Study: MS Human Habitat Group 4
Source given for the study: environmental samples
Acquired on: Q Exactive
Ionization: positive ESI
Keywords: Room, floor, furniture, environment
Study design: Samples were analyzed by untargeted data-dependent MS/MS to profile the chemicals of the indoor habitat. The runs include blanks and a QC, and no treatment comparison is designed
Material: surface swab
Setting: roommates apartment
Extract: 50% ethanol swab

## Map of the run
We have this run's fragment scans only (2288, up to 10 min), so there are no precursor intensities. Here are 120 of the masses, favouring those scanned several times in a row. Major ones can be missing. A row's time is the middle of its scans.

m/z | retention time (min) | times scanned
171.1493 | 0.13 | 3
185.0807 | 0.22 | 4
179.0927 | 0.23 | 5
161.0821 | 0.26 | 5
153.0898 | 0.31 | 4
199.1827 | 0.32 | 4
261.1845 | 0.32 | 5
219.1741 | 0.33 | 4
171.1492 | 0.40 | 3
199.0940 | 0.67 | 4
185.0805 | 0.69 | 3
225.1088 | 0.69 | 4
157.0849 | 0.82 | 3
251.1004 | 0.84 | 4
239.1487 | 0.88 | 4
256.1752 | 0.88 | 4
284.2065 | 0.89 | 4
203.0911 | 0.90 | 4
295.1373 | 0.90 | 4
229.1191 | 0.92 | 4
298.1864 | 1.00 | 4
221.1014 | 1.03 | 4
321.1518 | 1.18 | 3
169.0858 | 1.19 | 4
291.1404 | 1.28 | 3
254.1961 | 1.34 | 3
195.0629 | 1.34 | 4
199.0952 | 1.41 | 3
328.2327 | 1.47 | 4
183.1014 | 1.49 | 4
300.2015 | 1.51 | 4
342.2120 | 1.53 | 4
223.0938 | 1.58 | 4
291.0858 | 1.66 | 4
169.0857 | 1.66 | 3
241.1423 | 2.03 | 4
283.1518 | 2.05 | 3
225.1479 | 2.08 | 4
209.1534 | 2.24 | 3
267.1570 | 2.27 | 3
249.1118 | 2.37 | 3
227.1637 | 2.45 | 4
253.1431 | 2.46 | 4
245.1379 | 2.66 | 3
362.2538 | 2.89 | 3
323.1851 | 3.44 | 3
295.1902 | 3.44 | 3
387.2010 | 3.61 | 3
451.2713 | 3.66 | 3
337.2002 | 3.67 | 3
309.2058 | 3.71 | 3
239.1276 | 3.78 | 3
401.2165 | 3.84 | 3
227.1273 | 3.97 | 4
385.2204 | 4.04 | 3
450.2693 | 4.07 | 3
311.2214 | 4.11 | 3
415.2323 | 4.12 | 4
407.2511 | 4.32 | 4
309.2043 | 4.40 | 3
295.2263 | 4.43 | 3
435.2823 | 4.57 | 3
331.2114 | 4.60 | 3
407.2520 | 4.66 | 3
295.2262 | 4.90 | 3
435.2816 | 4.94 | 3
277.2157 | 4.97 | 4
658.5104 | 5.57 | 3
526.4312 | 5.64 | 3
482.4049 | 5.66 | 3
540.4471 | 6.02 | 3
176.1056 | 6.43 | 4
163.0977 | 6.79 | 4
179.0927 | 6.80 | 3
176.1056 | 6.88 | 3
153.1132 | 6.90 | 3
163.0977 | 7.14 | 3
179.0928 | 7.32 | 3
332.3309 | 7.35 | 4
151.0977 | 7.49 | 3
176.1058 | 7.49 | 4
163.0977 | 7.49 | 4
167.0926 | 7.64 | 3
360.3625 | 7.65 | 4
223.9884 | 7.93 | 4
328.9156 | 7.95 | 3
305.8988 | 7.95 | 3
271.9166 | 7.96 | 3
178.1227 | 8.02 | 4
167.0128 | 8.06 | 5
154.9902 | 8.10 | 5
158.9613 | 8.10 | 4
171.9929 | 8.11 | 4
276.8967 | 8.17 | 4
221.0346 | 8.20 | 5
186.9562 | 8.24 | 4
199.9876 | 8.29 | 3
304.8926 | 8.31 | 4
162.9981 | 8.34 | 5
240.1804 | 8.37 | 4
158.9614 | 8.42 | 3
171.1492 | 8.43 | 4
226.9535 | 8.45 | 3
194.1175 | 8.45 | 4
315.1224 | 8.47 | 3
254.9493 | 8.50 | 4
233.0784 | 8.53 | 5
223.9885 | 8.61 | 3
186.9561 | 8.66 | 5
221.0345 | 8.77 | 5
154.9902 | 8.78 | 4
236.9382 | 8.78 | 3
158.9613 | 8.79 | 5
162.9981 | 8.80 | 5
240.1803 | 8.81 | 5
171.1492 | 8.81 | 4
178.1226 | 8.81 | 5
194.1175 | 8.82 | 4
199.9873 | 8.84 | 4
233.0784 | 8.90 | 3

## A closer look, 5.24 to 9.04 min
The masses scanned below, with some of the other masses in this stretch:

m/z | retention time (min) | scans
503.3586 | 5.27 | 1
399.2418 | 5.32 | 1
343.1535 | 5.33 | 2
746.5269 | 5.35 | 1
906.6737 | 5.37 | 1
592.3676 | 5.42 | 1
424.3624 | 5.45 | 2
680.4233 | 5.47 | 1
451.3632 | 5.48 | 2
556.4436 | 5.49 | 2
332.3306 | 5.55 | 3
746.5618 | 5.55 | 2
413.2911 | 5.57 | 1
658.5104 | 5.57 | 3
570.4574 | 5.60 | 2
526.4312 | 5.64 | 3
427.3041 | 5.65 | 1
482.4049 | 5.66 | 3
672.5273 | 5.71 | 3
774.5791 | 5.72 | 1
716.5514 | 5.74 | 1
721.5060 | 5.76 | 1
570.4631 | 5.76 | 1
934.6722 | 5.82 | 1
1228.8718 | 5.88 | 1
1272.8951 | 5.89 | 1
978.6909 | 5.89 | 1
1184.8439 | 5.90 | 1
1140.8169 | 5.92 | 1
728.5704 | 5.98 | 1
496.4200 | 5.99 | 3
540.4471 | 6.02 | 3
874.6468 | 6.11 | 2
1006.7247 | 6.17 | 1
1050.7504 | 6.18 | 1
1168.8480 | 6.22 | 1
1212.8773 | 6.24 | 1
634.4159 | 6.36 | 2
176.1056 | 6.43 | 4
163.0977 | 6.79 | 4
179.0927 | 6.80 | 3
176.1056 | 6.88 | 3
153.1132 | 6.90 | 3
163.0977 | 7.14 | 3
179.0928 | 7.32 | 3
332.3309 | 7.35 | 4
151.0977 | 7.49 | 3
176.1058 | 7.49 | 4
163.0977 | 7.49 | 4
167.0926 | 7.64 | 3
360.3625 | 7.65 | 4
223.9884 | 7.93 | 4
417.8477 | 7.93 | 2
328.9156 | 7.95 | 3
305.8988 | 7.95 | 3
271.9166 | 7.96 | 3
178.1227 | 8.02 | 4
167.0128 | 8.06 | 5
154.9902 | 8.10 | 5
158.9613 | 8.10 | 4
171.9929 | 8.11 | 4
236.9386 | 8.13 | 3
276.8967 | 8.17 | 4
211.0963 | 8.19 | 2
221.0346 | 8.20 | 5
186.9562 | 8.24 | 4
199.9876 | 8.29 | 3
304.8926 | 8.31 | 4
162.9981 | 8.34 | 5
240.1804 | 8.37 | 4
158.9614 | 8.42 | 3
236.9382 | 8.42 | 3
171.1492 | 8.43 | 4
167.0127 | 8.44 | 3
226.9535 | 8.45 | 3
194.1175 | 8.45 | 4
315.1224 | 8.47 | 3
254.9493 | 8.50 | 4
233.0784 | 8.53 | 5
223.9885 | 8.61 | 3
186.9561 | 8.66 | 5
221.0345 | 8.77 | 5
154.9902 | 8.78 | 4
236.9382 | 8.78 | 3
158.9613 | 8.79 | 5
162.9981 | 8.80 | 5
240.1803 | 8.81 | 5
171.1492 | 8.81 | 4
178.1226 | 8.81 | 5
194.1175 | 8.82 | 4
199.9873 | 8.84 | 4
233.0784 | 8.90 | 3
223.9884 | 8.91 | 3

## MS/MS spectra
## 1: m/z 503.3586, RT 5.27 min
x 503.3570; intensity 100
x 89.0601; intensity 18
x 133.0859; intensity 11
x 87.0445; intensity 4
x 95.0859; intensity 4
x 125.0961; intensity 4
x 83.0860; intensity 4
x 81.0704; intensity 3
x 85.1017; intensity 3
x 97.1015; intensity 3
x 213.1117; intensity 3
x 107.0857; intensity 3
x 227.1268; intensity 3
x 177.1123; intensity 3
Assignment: Best ion formula, uncertain: C27H51O8+. This ion alone may not settle the call. Confidence 0.57.
Assigned peaks:
  503.3570 precursor
  213.1117 C11H17O4+
  107.0857 C8H11+
  97.1015 C7H13+
  95.0859 C7H11+
  87.0445 C4H7O2+
  85.1017 C6H13+
  83.0860 C6H11+
  81.0704 C6H9+

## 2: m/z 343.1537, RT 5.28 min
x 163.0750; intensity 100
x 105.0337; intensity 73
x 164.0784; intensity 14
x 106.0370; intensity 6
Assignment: Tentatively Di(propylene glycol) dibenzoate, CC(COCC(C)OC(=O)c1ccccc1)OC(=O)c1ccccc1 (C20H22O5, [M+H]+). Confidence 0.61. Likely class: Benzene and substituted derivatives.
Ranked candidates for C20H22O5 [M+H]+:
  Di(propylene glycol) dibenzoate, CC(COCC(C)OC(=O)c1ccccc1)OC(=O)c1ccccc1 0.61
  2-(2-benzoyloxypropoxy)propyl benzoate, CC(COC(=O)c1ccccc1)OCC(C)OC(=O)c1ccccc1 0.11
  3-(3-benzoyloxypropoxy)propyl benzoate, O=C(OCCCOCCCOC(=O)c1ccccc1)c1ccccc1 0.10
  2-(1-benzoyloxypropan-2-yloxy)propyl benzoate, CC(COC(=O)c1ccccc1)OC(C)COC(=O)c1ccccc1 0.09
  other 0.09
Assigned peaks:
  163.0750 C10H11O2+
  105.0337 C7H5O+

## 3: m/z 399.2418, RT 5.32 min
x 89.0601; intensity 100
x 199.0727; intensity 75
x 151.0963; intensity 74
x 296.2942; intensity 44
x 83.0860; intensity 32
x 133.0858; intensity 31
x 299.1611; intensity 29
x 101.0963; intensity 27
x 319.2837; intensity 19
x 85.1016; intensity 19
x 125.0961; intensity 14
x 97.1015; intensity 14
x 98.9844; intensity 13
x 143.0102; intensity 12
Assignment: Tentatively 2-[2-(2-dodecoxyethoxy)ethoxy]ethyl hydrogen sulfate, CCCCCCCCCCCCOCCOCCOCCOS(=O)(=O)O or a related isomer (C18H38O7S, [M+H]+). Confidence 0.59. Likely class: Organic sulfuric acids and derivatives.
Assigned peaks:
  319.2837 C18H39O4+ loss of SO3
  151.0963 C6H15O4+
  101.0963 C6H13O+
  97.1015 C7H13+
  89.0601 C4H9O2+
  85.1016 C6H13+
  83.0860 C6H11+

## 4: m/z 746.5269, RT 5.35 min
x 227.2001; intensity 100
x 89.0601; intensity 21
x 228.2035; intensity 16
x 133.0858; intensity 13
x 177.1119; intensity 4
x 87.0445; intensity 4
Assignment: Likely CCCCCCCCCCCC(=O)OCCOCCOCCOCCOCCOCCOCCOCCOCCOCCOCCOCCO or a close isomer (C36H72O14, [M+NH4]+). Confidence 0.70. Likely class: Fatty Acyls.
Assigned peaks:
  227.2001 C14H27O2+
  89.0601 C4H9O2+

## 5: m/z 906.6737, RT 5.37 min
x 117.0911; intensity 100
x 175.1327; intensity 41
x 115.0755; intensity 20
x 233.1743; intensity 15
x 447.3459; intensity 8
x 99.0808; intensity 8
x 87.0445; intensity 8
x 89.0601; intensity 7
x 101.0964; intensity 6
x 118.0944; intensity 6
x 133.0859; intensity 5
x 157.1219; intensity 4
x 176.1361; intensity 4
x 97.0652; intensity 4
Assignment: [M+NH4]+ of C45H92O16, probably CC(O)COC(C)COC(C)COC(C)COC(C)COC(C)COC(C)COC(C)COC(C)COC(C)COC(C)COC(C)COC(C)COC(C)COC(C)CO. Confidence 0.76. Likely class: Organooxygen compounds.
Ranked candidates for C45H92O16 [M+NH4]+:
  CC(O)COC(C)COC(C)COC(C)COC(C)COC(C)COC(C)COC(C)COC(C)COC(C)COC(C)COC(C)COC(C)COC(C)COC(C)CO 0.76
  other 0.24
Assigned peaks:
  447.3459 C28H47O4+
  233.1743 C12H25O4+
  175.1327 C9H19O3+
  117.0911 C6H13O2+
  115.0755 C6H11O2+
  101.0964 C6H13O+
  99.0808 C6H11O+
  89.0601 C4H9O2+ from *COC(C)CO
  87.0445 C4H7O2+

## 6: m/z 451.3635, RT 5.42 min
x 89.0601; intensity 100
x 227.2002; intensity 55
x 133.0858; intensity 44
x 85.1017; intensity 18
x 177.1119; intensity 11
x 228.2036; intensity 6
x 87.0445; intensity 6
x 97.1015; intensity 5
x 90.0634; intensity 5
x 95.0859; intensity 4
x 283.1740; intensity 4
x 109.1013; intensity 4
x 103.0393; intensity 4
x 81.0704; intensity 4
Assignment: Tentatively Hexaethylene glycol monododecyl ether, CCCCCCCCCCCCOCCOCCOCCOCCOCCOCCO or a related isomer (C24H50O7, [M+H]+). Confidence 0.54. Likely class: Organooxygen compounds.
Assigned peaks:
  227.2002 C14H27O2+
  97.1015 C7H13+
  95.0859 C7H11+
  87.0445 C4H7O2+
  85.1017 C6H13+

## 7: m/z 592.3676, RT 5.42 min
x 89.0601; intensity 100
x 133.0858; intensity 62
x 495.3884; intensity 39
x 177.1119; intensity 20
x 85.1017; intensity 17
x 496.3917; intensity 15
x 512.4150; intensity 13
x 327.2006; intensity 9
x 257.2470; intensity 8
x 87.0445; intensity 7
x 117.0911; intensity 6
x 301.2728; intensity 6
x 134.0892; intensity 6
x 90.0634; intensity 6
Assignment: By mass alone: 117.0911 C6H13O2+, 89.0601 C4H9O2+, 87.0445 C4H7O2+, 85.1017 C6H13+. No confident formula. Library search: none.

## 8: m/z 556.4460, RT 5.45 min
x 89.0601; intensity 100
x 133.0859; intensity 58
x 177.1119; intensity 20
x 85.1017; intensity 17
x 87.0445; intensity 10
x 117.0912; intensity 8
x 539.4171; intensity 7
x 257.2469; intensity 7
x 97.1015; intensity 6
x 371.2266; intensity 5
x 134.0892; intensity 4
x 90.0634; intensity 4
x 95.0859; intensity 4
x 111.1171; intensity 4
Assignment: By mass alone: 117.0912 C6H13O2+, 97.1015 C7H13+, 89.0601 C4H9O2+, 87.0445 C4H7O2+, 85.1017 C6H13+. No confident formula. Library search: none.

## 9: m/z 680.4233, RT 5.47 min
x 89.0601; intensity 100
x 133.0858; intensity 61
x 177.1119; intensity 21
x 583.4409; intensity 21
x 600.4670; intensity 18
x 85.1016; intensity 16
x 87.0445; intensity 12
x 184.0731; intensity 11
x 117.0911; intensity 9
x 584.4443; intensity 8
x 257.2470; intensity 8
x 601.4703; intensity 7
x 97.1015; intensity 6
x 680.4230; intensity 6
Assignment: Tentatively CCCCCCCCCCCCOCCOCCOCCOCCOCCOCCOCCOCCOCCOS(=O)(=O)O or a related isomer (C30H62O13S, [M+NH4]+). Confidence 0.52. Likely class: Organic sulfuric acids and derivatives.
Assigned peaks:
  680.4230 precursor
  583.4409 C30H63O10+ loss of H3NO3S
  257.2470 C16H33O2+
  177.1119 C8H17O4+
  117.0911 C6H13O2+
  97.1015 C7H13+
  89.0601 C4H9O2+
  87.0445 C4H7O2+
  85.1016 C6H13+

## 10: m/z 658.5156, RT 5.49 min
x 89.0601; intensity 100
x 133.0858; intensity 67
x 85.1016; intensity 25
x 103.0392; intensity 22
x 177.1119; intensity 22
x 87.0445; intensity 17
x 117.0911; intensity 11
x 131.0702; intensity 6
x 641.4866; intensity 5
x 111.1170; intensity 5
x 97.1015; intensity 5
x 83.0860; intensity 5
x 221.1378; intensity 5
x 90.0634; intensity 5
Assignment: By mass alone: 117.0911 C6H13O2+, 103.0392 C4H7O3+, 89.0601 C4H9O2+, 87.0445 C4H7O2+, 85.1016 C6H13+. No confident formula. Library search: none.

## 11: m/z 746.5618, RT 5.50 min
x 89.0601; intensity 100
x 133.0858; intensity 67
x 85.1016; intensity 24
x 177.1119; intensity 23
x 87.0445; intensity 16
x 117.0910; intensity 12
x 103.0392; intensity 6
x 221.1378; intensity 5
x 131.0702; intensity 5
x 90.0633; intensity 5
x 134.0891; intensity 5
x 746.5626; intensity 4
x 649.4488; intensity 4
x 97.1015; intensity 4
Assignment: Tentatively CCCCCCCCCCCCCOCCOCCOCCOCCOCCOCCOCCOCCOCCOCCOCCOCCO or a related isomer (C37H76O13, [M+NH4]+). Confidence 0.51.
Ranked candidates for C37H76O13 [M+NH4]+:
  CCCCCCCCCCCCCOCCOCCOCCOCCOCCOCCOCCOCCOCCOCCOCCOCCO 0.37
  CC(C)CCCCCCCCCCOCCOCCOCCOCCOCCOCCOCCOCCOCCOCCOCCOCCO 0.04
  other 0.59
Assigned peaks:
  746.5626 precursor
  221.1378 C10H21O5+
  177.1119 C8H17O4+
  131.0702 C6H11O3+
  117.0910 C6H13O2+
  103.0392 C4H7O3+
  97.1015 C7H13+
  89.0601 C4H9O2+
  87.0445 C4H7O2+
  85.1016 C6H13+

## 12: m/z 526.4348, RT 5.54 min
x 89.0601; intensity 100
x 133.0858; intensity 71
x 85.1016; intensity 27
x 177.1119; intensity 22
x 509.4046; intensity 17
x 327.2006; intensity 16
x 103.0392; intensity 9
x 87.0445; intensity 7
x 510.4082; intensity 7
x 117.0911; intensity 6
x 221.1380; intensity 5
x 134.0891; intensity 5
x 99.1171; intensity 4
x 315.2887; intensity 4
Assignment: By mass alone: 117.0911 C6H13O2+, 103.0392 C4H7O3+, 89.0601 C4H9O2+, 87.0445 C4H7O2+, 85.1016 C6H13+. No confident formula. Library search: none.

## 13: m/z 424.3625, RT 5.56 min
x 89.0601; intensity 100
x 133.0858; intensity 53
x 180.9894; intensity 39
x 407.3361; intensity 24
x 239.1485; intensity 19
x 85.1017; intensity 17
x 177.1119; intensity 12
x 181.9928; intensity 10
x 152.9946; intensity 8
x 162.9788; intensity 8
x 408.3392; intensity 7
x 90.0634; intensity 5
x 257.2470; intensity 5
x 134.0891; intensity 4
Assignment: Tentatively Laureth-5, CCCCCCCCCCCCOCCOCCOCCOCCOCCO or a related isomer (C22H46O6, [M+NH4]+). Confidence 0.58. Likely class: Organooxygen compounds.
Assigned peaks:
  407.3361 C22H47O6+ loss of NH3
  239.1485 C10H23O6+
  85.1017 C6H13+

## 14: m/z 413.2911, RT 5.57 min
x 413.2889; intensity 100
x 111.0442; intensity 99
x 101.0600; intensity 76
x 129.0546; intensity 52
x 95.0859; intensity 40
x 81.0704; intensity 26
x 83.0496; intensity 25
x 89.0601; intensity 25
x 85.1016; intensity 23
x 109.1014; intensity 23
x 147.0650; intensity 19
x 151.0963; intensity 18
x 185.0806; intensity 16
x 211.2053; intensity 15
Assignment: Best ion formula, uncertain: C23H41O6+.
Assigned peaks:
  413.2889 precursor
  211.2053 C14H27O+
  185.0806 C9H13O4+
  151.0963 C6H15O4+
  147.0650 C6H11O4+
  129.0546 C6H9O3+
  111.0442 C6H7O2+
  109.1014 C8H13+
  101.0600 C5H9O2+
  95.0859 C7H11+
  85.1016 C6H13+
  83.0496 C5H7O+
  81.0704 C6H9+

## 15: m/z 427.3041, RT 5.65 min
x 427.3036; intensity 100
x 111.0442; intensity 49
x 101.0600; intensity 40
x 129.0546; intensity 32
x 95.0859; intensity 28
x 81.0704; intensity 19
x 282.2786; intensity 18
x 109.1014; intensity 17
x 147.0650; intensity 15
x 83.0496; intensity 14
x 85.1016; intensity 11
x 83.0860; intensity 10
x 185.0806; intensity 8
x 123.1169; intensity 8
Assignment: By mass alone: 129.0546 C6H9O3+, 123.1169 C9H15+, 111.0442 C6H7O2+, 109.1014 C8H13+, 101.0600 C5H9O2+, 95.0859 C7H11+, 85.1016 C6H13+, 83.0860 C6H11+, 83.0496 C5H7O+, 81.0704 C6H9+. Candidate ion formulas, none certain: C24H43O6+ 0.40. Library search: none.

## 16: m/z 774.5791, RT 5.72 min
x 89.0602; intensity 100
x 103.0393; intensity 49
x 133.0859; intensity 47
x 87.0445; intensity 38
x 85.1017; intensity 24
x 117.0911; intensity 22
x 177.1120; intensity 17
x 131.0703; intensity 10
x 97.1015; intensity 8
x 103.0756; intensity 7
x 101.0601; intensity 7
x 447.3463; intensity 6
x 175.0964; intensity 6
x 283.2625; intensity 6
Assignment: By mass alone: 131.0703 C6H11O3+, 117.0911 C6H13O2+, 103.0756 C5H11O2+, 103.0393 C4H7O3+, 101.0601 C5H9O2+, 97.1015 C7H13+, 89.0602 C4H9O2+, 87.0445 C4H7O2+, 85.1017 C6H13+. No confident formula. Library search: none.

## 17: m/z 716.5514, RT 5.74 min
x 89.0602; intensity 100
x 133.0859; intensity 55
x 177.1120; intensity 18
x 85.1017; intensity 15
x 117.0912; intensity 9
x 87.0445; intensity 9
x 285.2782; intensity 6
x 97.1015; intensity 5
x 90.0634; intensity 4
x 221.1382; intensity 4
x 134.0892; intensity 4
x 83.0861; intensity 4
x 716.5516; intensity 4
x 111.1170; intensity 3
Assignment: Tentatively CCCCCCCCCCCCCCOCCOCCOCCOCCOCCOCCOCCOCCOCCOCCOCCO or a related isomer (C36H74O12, [M+NH4]+). Confidence 0.69. Likely class: Organooxygen compounds.
Assigned peaks:
  716.5516 precursor
  285.2782 C18H37O2+
  221.1382 C10H21O5+
  177.1120 C8H17O4+
  117.0912 C6H13O2+
  97.1015 C7H13+
  89.0602 C4H9O2+
  87.0445 C4H7O2+
  85.1017 C6H13+

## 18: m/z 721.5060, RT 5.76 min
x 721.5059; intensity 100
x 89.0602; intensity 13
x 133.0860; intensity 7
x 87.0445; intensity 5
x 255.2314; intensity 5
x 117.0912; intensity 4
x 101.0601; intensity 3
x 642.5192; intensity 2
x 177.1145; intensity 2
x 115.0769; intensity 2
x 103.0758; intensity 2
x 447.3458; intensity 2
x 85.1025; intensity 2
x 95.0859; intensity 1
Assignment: Comes out with scan 17, and together they fit one molecule, C36H74O12, as [M+NH4]+ there and [M+Na]+ here. That would make the ion C36H74NaO12+.
Assigned peaks:
  721.5059 precursor
  255.2314 C16H31O2+
  117.0912 C6H13O2+
  103.0758 C5H11O2+
  101.0601 C5H9O2+
  95.0859 C7H11+
  89.0602 C4H9O2+
  87.0445 C4H7O2+

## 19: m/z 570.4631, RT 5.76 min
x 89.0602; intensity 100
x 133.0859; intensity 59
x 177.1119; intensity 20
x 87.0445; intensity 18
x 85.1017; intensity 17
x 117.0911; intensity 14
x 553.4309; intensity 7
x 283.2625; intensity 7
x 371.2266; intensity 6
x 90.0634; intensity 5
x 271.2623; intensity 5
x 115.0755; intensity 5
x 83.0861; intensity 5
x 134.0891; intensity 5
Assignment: By mass alone: 117.0911 C6H13O2+, 89.0602 C4H9O2+, 87.0445 C4H7O2+, 85.1017 C6H13+. No confident formula. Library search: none.

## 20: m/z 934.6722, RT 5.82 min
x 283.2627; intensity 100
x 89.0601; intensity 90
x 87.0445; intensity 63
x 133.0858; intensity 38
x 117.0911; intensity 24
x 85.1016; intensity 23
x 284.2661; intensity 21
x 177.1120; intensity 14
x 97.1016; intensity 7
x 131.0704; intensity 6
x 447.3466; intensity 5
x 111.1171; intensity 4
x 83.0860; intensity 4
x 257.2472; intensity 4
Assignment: Tentatively CCCCCCCCCCCCCCCC(=O)OCCOCCOCCOCCOCCOCCOCCOCCOCCOCCOCCOCCOCCOCCOCCO or a related isomer (C46H92O17, [M+NH4]+). Confidence 0.68. Likely class: Fatty Acyls.
Assigned peaks:
  447.3466 C28H47O4+
  283.2627 C18H35O2+
  257.2472 C16H33O2+
  177.1120 C8H17O4+
  131.0704 C6H11O3+
  117.0911 C6H13O2+
  111.1171 C8H15+
  97.1016 C7H13+
  89.0601 C4H9O2+
  87.0445 C4H7O2+
  85.1016 C6H13+
  83.0860 C6H11+

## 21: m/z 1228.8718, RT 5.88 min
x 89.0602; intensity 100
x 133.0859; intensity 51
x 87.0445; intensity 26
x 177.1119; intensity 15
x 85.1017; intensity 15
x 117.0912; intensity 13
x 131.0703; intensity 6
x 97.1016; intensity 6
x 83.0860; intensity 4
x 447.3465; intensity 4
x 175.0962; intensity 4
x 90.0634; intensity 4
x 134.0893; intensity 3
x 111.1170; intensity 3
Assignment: C60H126NO23+; most likely C60H122O23 as [M+NH4]+. No structure assigned. Confidence 0.75.
Ranked candidates for C60H122O23 [M+NH4]+:
  CCCCCCCCCCCCCCCCOCCOCCOCCOCCOCCOCCOCCOCCOCCOCCOCCOCCOCCOCCOCCOCCOCCOCCOCCOCCOCCOCCO 0.34
  CCCCCCCCCCCCCCC(C)OCCOCCOCCOCCOCCOCCOCCOCCOCCOCCOCCOCCOCCOCCOCCOCCOCCOCCOCCOCCOCCOCCO (in silico) 0.03
  other 0.63
Assigned peaks:
  447.3465 C28H47O4+
  177.1119 C8H17O4+
  131.0703 C6H11O3+
  117.0912 C6H13O2+
  97.1016 C7H13+
  89.0602 C4H9O2+
  87.0445 C4H7O2+
  85.1017 C6H13+
  83.0860 C6H11+

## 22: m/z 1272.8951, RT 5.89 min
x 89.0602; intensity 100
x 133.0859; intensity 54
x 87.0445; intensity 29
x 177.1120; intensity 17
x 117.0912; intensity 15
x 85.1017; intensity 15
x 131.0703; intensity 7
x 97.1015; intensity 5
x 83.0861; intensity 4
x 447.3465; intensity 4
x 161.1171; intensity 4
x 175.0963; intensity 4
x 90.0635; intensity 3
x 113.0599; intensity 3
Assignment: Tentatively CCCCCCCCCCCCCCCCOCCOCCOCCOCCOCCOCCOCCOCCOCCOCCOCCOCCOCCOCCOCCOCCOCCOCCOCCOCCOCCOCCOCCO or a related isomer (C62H126O24, [M+NH4]+). Confidence 0.51.
Ranked candidates for C62H126O24 [M+NH4]+:
  CCCCCCCCCCCCCCCCOCCOCCOCCOCCOCCOCCOCCOCCOCCOCCOCCOCCOCCOCCOCCOCCOCCOCCOCCOCCOCCOCCOCCO 0.34
  other 0.66
Assigned peaks:
  177.1120 C8H17O4+
  131.0703 C6H11O3+
  117.0912 C6H13O2+
  97.1015 C7H13+
  89.0602 C4H9O2+
  87.0445 C4H7O2+
  85.1017 C6H13+
  83.0861 C6H11+

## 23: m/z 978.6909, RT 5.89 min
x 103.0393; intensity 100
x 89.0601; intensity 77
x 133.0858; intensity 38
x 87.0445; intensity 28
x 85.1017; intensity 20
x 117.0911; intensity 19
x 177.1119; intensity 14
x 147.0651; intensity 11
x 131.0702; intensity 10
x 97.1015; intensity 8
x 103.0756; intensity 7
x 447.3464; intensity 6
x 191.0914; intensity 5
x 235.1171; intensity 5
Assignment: By mass alone: 131.0702 C6H11O3+, 117.0911 C6H13O2+, 103.0756 C5H11O2+, 103.0393 C4H7O3+, 97.1015 C7H13+, 89.0601 C4H9O2+, 87.0445 C4H7O2+, 85.1017 C6H13+. No confident formula. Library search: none.

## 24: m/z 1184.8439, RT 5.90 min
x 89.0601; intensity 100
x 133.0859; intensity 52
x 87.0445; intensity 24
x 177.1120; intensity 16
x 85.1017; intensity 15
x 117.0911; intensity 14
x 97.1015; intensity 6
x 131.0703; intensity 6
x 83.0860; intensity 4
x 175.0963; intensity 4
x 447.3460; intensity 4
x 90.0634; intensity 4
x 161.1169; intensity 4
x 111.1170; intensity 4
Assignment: C58H122NO22+; most likely C58H118O22 as [M+NH4]+. No structure assigned. Confidence 0.75.
Ranked candidates for C58H118O22 [M+NH4]+:
  CCCCCCCCCCCCCCCCOCCOCCOCCOCCOCCOCCOCCOCCOCCOCCOCCOCCOCCOCCOCCOCCOCCOCCOCCOCCOCCO 0.21
  other 0.79
Assigned peaks:
  177.1120 C8H17O4+
  131.0703 C6H11O3+
  117.0911 C6H13O2+
  97.1015 C7H13+
  89.0601 C4H9O2+
  87.0445 C4H7O2+
  85.1017 C6H13+
  83.0860 C6H11+

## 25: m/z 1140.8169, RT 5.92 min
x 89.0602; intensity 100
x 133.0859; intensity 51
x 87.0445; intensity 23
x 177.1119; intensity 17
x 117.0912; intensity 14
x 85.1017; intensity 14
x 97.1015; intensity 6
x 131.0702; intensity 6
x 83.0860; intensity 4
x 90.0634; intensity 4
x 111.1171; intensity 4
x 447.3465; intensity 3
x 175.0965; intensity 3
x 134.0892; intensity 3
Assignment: Tentatively Polyethylene glycol cetyl ether, CCCCCCCCCCCCCCCCOCCOCCOCCOCCOCCOCCOCCOCCOCCOCCOCCOCCOCCOCCOCCOCCOCCOCCOCCOCCO or a related isomer (C56H114O21, [M+NH4]+). Confidence 0.51.
Ranked candidates for C56H114O21 [M+NH4]+:
  Polyethylene glycol cetyl ether, CCCCCCCCCCCCCCCCOCCOCCOCCOCCOCCOCCOCCOCCOCCOCCOCCOCCOCCOCCOCCOCCOCCOCCOCCOCCO 0.37
  other 0.63
Assigned peaks:
  177.1119 C8H17O4+
  131.0702 C6H11O3+
  117.0912 C6H13O2+
  97.1015 C7H13+
  89.0602 C4H9O2+
  87.0445 C4H7O2+
  85.1017 C6H13+

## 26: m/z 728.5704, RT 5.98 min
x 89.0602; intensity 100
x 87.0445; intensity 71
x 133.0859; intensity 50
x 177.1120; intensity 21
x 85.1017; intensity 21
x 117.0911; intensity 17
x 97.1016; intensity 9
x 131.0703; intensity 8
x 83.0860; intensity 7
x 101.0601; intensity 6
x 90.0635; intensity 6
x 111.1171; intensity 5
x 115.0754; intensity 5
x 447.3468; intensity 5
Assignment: By mass alone: 131.0703 C6H11O3+, 117.0911 C6H13O2+, 111.1171 C8H15+, 101.0601 C5H9O2+, 97.1016 C7H13+, 89.0602 C4H9O2+, 87.0445 C4H7O2+, 85.1017 C6H13+, 83.0860 C6H11+. No confident formula. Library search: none.

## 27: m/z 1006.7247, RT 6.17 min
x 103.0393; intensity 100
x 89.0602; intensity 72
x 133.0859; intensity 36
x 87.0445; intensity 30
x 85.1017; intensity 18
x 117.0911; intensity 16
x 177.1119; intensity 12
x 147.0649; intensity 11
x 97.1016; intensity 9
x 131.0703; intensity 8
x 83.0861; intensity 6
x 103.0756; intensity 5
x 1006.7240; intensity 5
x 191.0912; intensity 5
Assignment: C50H104NO18+; most likely C50H100O18 as [M+NH4]+. No structure assigned. Confidence 0.85.
Ranked candidates for C50H100O18 [M+NH4]+:
  CCCCCCCCCCCCCCCCCCOCCOCCOCCOCCOCCOCCOCCOCCOCCOCCOCCOCCOCCOCCOCCOCC(=O)O (in silico) 0.13
  other 0.87
Assigned peaks:
  1006.7240 precursor
  191.0912 C8H15O5+
  177.1119 C8H17O4+
  147.0649 C6H11O4+
  131.0703 C6H11O3+
  117.0911 C6H13O2+
  103.0756 C5H11O2+
  103.0393 C4H7O3+
  97.1016 C7H13+
  89.0602 C4H9O2+
  87.0445 C4H7O2+
  85.1017 C6H13+
  83.0861 C6H11+

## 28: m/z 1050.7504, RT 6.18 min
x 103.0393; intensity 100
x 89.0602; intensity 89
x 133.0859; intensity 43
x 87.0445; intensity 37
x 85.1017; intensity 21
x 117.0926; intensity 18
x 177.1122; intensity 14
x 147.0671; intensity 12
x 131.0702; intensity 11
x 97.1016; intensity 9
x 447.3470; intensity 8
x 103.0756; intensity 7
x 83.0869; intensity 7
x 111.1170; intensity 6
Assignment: By mass alone: 111.1170 C8H15+, 103.0756 C5H11O2+, 103.0393 C4H7O3+, 97.1016 C7H13+, 89.0602 C4H9O2+, 87.0445 C4H7O2+, 85.1017 C6H13+. No confident formula. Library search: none.

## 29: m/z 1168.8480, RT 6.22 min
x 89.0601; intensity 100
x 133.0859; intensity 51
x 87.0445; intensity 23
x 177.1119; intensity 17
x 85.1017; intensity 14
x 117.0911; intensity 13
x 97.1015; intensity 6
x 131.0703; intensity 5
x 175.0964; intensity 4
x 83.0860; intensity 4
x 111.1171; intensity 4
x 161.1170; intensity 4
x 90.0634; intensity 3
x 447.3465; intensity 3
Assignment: Tentatively CCCCCCCCCCCCCCCCCCOCCOCCOCCOCCOCCOCCOCCOCCOCCOCCOCCOCCOCCOCCOCCOCCOCCOCCOCCOCCO or a related isomer (C58H118O21, [M+NH4]+). Confidence 0.53.
Assigned peaks:
  177.1119 C8H17O4+
  175.0964 C8H15O4+
  131.0703 C6H11O3+
  117.0911 C6H13O2+
  97.1015 C7H13+
  89.0601 C4H9O2+
  87.0445 C4H7O2+
  85.1017 C6H13+
  83.0860 C6H11+

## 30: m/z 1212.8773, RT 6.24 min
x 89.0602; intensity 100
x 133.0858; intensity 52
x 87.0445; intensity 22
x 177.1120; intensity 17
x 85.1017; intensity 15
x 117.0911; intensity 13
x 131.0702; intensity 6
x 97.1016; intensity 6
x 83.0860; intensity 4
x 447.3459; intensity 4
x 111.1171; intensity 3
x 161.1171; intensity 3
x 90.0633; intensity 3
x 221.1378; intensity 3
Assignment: C60H126NO22+; most likely C60H122O22 as [M+NH4]+. No structure assigned. Confidence 0.81.
Ranked candidates for C60H122O22 [M+NH4]+:
  CCCCCCCCCCCCCCCCCCOCCOCCOCCOCCOCCOCCOCCOCCOCCOCCOCCOCCOCCOCCOCCOCCOCCOCCOCCOCCOCCO 0.42
  other 0.58
Assigned peaks:
  177.1120 C8H17O4+
  131.0702 C6H11O3+
  117.0911 C6H13O2+
  97.1016 C7H13+
  89.0602 C4H9O2+
  87.0445 C4H7O2+
  85.1017 C6H13+
  83.0860 C6H11+

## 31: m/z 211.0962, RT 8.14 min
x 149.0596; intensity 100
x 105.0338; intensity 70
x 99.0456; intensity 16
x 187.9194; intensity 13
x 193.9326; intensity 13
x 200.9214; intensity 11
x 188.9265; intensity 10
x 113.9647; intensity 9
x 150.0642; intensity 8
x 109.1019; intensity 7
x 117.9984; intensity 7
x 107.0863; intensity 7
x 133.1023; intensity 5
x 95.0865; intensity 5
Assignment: Tentatively 2-(2-Hydroxyethoxy)ethyl benzoate, O=C(OCCOCCO)c1ccccc1 (C11H14O4, [M+H]+). Confidence 0.70. Likely class: Benzene and substituted derivatives. A better scan would help confirm this.
Ranked candidates for C11H14O4 [M+H]+:
  2-(2-Hydroxyethoxy)ethyl benzoate, O=C(OCCOCCO)c1ccccc1 0.70
  other 0.30
Assigned peaks:
  149.0596 C9H9O2+ loss of C2H6O2
  109.1019 C8H13+
  107.0863 C8H11+
  105.0338 C7H5O+
  95.0865 C7H11+

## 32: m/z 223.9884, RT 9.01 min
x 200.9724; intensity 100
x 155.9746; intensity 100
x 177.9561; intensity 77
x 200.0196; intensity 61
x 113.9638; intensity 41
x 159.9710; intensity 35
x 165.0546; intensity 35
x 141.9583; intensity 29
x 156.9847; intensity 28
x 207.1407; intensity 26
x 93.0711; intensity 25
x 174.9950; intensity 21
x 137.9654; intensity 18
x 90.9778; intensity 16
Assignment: Reads as inorganic or metal-containing ion. Confidence 0.80.

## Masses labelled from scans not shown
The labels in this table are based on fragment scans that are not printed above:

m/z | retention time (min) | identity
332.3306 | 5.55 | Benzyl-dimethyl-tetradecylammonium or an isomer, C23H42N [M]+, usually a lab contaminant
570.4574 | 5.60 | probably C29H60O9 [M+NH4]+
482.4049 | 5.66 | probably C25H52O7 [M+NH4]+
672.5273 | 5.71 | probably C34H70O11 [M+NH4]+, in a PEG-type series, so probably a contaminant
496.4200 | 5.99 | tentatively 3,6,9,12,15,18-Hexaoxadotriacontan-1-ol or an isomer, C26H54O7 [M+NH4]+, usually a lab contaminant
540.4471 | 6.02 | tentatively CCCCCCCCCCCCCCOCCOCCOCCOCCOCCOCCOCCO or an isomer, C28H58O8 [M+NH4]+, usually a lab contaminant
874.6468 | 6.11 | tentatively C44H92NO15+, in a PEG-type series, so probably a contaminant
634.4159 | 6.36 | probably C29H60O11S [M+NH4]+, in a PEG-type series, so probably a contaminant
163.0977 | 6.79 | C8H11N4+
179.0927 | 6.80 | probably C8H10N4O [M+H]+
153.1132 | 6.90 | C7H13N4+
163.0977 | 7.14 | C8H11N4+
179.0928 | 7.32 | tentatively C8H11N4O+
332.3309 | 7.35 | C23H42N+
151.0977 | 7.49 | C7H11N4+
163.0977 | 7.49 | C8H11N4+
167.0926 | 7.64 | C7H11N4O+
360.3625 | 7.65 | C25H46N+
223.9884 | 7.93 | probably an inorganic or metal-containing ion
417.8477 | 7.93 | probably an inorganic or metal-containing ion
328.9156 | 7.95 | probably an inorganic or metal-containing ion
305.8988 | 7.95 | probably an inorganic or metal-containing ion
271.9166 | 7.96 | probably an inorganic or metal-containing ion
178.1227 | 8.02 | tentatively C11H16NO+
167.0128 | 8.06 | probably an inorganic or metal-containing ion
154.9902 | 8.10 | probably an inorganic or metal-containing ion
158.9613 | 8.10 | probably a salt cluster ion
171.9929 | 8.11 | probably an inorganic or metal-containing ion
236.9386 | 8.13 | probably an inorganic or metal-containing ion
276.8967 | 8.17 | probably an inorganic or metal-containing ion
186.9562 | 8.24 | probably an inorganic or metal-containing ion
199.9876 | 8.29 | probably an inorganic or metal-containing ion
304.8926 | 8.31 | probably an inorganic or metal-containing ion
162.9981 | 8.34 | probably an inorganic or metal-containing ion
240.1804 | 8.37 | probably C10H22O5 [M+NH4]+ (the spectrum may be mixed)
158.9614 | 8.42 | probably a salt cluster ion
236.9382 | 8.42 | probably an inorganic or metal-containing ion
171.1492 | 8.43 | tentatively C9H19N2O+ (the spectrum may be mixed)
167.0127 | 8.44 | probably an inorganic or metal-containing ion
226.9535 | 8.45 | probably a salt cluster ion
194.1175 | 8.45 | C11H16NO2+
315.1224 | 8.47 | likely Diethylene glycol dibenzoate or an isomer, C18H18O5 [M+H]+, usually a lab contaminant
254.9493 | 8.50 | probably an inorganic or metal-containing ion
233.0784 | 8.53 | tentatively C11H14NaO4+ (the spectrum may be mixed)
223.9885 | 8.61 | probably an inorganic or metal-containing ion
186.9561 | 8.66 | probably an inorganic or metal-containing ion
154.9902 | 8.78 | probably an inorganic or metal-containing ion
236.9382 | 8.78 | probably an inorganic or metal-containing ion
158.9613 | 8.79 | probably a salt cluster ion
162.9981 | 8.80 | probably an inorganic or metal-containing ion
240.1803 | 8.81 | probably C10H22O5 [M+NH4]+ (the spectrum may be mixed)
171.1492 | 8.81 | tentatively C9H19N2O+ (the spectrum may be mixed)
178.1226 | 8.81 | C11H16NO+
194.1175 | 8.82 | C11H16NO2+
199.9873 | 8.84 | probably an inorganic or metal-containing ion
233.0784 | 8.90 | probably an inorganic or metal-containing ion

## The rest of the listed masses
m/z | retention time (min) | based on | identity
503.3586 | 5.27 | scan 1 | tentatively C27H51O8+
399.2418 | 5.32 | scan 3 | tentatively 2-[2-(2-dodecoxyethoxy)ethoxy]ethyl hydrogen sulfate or an isomer, C18H38O7S [M+H]+, usually a lab contaminant
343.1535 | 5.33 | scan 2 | tentatively Di(propylene glycol) dibenzoate, C20H22O5 [M+H]+, usually a lab contaminant
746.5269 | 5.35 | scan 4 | likely CCCCCCCCCCCC(=O)OCCOCCOCCOCCOCCOCCOCCOCCOCCOCCOCCOCCO or an isomer, C36H72O14 [M+NH4]+, usually a lab contaminant
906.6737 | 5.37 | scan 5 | likely CC(O)COC(C)COC(C)COC(C)COC(C)COC(C)COC(C)COC(C)COC(C)COC(C)COC(C)COC(C)COC(C)COC(C)COC(C)CO, C45H92O16 [M+NH4]+, usually a lab contaminant
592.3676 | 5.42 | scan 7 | unknown
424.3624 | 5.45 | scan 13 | tentatively Laureth-5 or an isomer, C22H46O6 [M+NH4]+, usually a lab contaminant
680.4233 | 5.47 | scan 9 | tentatively CCCCCCCCCCCCOCCOCCOCCOCCOCCOCCOCCOCCOCCOS(=O)(=O)O or an isomer, C30H62O13S [M+NH4]+, usually a lab contaminant
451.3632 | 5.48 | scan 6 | tentatively Hexaethylene glycol monododecyl ether or an isomer, C24H50O7 [M+H]+, usually a lab contaminant
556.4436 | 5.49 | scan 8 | unknown
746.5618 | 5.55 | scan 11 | tentatively CCCCCCCCCCCCCOCCOCCOCCOCCOCCOCCOCCOCCOCCOCCOCCOCCO or an isomer, C37H76O13 [M+NH4]+, usually a lab contaminant
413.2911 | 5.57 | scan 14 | tentatively C23H41O6+
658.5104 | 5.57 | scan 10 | unknown
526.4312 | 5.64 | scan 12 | unknown
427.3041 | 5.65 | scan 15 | unknown
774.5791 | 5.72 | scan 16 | unknown
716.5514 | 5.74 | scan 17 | tentatively CCCCCCCCCCCCCCOCCOCCOCCOCCOCCOCCOCCOCCOCCOCCOCCO or an isomer, C36H74O12 [M+NH4]+, usually a lab contaminant
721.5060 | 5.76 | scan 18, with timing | probably [M+Na]+ of the molecule that gives 716.5514 (C36H74O12), usually a lab contaminant
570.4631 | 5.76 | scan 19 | unknown
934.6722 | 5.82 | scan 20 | tentatively CCCCCCCCCCCCCCCC(=O)OCCOCCOCCOCCOCCOCCOCCOCCOCCOCCOCCOCCOCCOCCOCCO or an isomer, C46H92O17 [M+NH4]+, usually a lab contaminant
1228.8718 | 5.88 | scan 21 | probably C60H122O23 [M+NH4]+, in a PEG-type series, so probably a contaminant
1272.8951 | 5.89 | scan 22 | tentatively CCCCCCCCCCCCCCCCOCCOCCOCCOCCOCCOCCOCCOCCOCCOCCOCCOCCOCCOCCOCCOCCOCCOCCOCCOCCOCCOCCOCCO or an isomer, C62H126O24 [M+NH4]+, usually a lab contaminant
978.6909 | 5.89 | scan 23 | unknown
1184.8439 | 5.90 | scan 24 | probably C58H118O22 [M+NH4]+, in a PEG-type series, so probably a contaminant
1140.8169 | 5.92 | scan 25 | tentatively Polyethylene glycol cetyl ether or an isomer, C56H114O21 [M+NH4]+, usually a lab contaminant
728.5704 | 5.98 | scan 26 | unknown
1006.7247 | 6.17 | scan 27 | probably C50H100O18 [M+NH4]+, in a PEG-type series, so probably a contaminant
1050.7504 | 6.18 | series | probably an ethoxylated polymer, one of a series with steps of C2H4O
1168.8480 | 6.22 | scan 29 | tentatively CCCCCCCCCCCCCCCCCCOCCOCCOCCOCCOCCOCCOCCOCCOCCOCCOCCOCCOCCOCCOCCOCCOCCOCCOCCOCCO or an isomer, C58H118O21 [M+NH4]+, usually a lab contaminant
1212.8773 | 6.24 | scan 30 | probably C60H122O22 [M+NH4]+, in a PEG-type series, so probably a contaminant
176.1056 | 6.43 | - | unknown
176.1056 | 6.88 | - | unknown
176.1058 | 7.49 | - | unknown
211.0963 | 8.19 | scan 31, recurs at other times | tentatively 2-(2-Hydroxyethoxy)ethyl benzoate, C11H14O4 [M+H]+, usually a lab contaminant (perhaps background, or a peak's tail)
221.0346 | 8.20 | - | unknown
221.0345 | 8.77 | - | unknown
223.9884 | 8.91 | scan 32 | probably an inorganic or metal-containing ion

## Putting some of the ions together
- At 5.74 min, 2 masses probably come from one molecule, tentatively CCCCCCCCCCCCCCOCCOCCOCCOCCOCCOCCOCCOCCOCCOCCOCCO or an isomer (C36H74O12), usually a lab contaminant: 716.5514 [M+NH4]+ and 721.5060 [M+Na]+.